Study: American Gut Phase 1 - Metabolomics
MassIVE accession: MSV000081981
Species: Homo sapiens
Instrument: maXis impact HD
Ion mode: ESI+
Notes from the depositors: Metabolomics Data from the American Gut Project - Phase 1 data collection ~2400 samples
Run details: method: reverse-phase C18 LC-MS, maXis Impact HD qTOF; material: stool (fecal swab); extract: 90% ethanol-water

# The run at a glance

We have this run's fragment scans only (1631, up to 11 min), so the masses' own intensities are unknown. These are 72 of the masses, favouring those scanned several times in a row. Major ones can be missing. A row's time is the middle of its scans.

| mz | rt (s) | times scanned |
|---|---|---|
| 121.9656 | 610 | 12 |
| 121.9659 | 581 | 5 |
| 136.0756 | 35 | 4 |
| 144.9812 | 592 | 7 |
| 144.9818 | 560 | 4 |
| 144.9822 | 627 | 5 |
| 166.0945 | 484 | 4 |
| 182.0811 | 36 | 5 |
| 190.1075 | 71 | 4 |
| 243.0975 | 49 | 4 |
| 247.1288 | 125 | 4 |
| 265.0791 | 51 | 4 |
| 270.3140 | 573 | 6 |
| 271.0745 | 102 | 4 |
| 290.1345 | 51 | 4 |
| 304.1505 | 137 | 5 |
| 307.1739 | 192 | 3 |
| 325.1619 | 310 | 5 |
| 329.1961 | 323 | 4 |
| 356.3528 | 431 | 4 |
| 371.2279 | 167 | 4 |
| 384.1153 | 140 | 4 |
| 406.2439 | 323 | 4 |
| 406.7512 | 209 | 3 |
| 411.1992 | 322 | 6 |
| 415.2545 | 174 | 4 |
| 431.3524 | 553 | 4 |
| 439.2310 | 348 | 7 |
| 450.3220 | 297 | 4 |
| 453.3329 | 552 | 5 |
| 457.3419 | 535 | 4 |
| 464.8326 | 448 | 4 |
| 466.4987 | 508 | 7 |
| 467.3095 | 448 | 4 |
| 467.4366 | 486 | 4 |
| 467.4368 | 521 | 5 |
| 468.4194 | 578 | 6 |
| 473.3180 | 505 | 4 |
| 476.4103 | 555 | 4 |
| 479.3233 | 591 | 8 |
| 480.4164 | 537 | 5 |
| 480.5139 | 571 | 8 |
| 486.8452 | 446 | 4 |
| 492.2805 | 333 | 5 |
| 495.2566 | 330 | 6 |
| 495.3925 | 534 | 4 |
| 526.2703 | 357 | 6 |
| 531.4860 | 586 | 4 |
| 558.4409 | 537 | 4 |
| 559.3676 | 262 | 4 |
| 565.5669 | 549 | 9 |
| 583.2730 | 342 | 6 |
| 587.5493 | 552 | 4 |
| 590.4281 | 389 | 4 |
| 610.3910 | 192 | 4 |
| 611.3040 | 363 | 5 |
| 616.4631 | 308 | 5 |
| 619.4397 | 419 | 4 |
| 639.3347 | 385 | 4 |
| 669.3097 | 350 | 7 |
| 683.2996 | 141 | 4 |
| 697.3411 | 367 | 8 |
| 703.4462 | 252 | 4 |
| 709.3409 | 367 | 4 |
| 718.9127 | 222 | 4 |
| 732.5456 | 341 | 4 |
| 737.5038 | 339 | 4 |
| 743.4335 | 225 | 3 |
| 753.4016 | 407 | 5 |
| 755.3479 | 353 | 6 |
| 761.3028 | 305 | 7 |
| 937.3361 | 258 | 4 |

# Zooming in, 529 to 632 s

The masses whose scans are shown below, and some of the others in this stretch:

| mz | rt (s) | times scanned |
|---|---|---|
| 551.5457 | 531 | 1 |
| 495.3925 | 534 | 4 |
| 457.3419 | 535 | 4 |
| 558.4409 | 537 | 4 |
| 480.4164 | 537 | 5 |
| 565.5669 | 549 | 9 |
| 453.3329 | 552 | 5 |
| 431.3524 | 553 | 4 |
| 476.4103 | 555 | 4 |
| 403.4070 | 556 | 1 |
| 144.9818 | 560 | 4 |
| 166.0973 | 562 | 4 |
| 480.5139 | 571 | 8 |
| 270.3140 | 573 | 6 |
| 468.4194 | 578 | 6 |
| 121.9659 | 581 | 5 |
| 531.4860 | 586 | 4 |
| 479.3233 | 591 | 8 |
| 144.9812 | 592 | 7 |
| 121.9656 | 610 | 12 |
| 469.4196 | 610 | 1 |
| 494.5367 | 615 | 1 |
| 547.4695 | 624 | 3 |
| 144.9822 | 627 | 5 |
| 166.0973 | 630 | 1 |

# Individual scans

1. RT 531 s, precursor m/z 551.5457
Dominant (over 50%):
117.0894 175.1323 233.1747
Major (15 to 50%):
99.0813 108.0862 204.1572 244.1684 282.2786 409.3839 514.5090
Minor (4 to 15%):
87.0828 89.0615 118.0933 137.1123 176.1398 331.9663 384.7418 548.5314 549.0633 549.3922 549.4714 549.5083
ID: Not annotated.

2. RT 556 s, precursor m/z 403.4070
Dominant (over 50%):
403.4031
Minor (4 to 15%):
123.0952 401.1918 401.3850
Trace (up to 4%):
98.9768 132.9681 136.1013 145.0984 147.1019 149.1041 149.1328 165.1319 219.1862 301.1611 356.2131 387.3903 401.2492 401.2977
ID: Fragments with one fitting formula: 149.1328 C11H17+, 147.1019 C7H15O3+.

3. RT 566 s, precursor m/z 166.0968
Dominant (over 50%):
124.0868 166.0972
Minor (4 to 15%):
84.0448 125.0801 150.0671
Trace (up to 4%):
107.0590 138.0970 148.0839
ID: C8H12N3O+; most likely C8H11N3O as [M+H]+. No structure assigned. (p = 0.97). Likely class: Organonitrogen compounds.
Candidates for C8H11N3O [M+H]+, with the chance of each: N-(2,5-dimethylpyrimidin-4-yl)acetamide, CC(=O)Nc1nc(C)ncc1C (in silico): 8% | N-(2,6-dimethylpyrimidin-4-yl)acetamide, CC(=O)Nc1cc(C)nc(C)n1 (in silico): 6% | N-(4,6-dimethylpyrimidin-2-yl)acetamide, CC(=O)Nc1nc(C)cc(C)n1: 6% | none of these: 80%
Annotated peaks: 166.0972 C8H12N3O+ precursor | 124.0868 C6H10N3+ (C2H2O lost) | 84.0448 C4H6NO+ (C4H6N2 lost)

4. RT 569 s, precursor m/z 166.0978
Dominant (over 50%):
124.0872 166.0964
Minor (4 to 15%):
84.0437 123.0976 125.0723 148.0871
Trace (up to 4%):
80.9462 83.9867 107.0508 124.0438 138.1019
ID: C8H12N3O+; most likely C8H11N3O as [M+H]+. No structure assigned. (p = 0.96).
Candidates for C8H11N3O [M+H]+, with the chance of each: N-(4,6-dimethylpyrimidin-2-yl)acetamide, CC(=O)Nc1nc(C)cc(C)n1: 5% | N-(2,5-dimethylpyrimidin-4-yl)acetamide, CC(=O)Nc1nc(C)ncc1C (in silico): 5% | none of these: 90%
Annotated peaks: 166.0964 C8H12N3O+ precursor | 148.0871 C8H10N3+ (H2O lost) | 124.0872 C6H10N3+ (C2H2O lost) | 84.0437 C4H6NO+ (C4H6N2 lost)

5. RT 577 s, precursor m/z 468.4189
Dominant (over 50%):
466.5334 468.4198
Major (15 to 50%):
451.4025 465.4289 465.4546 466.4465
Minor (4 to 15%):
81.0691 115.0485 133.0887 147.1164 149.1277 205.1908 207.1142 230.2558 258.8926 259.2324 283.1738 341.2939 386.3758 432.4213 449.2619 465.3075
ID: Fragments with one fitting formula: 149.1277 C6H17N2O2+, 147.1164 C11H15+, 81.0691 C6H9+.

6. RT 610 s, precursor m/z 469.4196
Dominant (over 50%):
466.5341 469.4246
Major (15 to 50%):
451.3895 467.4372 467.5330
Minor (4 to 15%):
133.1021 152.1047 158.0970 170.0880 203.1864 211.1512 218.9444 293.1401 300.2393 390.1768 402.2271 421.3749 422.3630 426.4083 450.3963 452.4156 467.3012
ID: Fragments with one fitting formula: 158.0970 C11H12N+.

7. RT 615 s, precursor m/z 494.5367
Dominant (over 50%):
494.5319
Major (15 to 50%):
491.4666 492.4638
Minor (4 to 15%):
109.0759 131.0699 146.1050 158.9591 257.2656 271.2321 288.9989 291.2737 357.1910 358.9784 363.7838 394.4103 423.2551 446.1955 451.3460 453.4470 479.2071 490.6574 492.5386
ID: Fragments with one fitting formula: 109.0759 C6H9N2+.

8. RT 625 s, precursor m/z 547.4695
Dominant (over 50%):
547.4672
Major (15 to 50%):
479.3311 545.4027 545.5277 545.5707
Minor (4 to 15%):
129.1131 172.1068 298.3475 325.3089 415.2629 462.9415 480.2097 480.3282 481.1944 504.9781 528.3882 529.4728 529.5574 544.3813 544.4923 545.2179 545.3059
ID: Tentative composition C33H64NaO4+. This ion alone may not settle the call.

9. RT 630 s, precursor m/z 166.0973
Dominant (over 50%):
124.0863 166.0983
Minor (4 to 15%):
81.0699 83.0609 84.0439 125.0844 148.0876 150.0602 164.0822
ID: C8H12N3O+; most likely C8H11N3O as [M+H]+. No structure assigned. (p = 0.97).
Candidates for C8H11N3O [M+H]+, with the chance of each: N-(2,5-dimethylpyrimidin-4-yl)acetamide, CC(=O)Nc1nc(C)ncc1C (in silico): 8% | N-(2,6-dimethylpyrimidin-4-yl)acetamide, CC(=O)Nc1cc(C)nc(C)n1 (in silico): 6% | N-(4,6-dimethylpyrimidin-2-yl)acetamide, CC(=O)Nc1nc(C)cc(C)n1: 6% | none of these: 80%
Annotated peaks: 166.0983 C8H12N3O+ precursor | 148.0876 C8H10N3+ (H2O lost) | 124.0863 C6H10N3+ (C2H2O lost) | 84.0439 C4H6NO+ (C4H6N2 lost) | 83.0609 C4H7N2+ (C4H5NO lost) | 81.0699 C6H9+ (C2H3N3O lost)

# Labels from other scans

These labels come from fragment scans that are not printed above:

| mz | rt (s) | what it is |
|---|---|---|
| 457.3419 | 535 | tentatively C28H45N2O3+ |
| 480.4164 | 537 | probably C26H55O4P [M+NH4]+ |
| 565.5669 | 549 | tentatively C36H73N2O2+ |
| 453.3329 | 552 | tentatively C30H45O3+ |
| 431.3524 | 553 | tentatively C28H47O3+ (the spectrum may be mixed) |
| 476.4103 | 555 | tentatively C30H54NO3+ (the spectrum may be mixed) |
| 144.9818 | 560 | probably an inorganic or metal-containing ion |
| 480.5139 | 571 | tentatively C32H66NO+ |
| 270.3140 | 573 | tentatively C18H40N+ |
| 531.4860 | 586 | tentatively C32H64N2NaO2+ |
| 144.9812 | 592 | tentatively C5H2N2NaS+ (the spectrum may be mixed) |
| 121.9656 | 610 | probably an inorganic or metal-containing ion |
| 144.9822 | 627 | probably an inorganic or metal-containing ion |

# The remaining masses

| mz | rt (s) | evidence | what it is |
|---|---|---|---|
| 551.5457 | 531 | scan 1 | not assigned |
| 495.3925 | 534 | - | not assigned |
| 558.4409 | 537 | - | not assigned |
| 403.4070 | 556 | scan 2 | not assigned |
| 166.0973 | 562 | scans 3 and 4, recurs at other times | probably C8H11N3O [M+H]+ (perhaps background, or a peak's tail) |
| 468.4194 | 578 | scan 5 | not assigned |
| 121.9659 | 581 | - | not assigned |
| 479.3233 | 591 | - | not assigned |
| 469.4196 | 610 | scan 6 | not assigned |
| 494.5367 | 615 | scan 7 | not assigned |
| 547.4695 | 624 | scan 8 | tentatively C33H64NaO4+ |
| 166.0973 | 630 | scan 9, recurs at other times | probably C8H11N3O [M+H]+ (perhaps background, or a peak's tail) |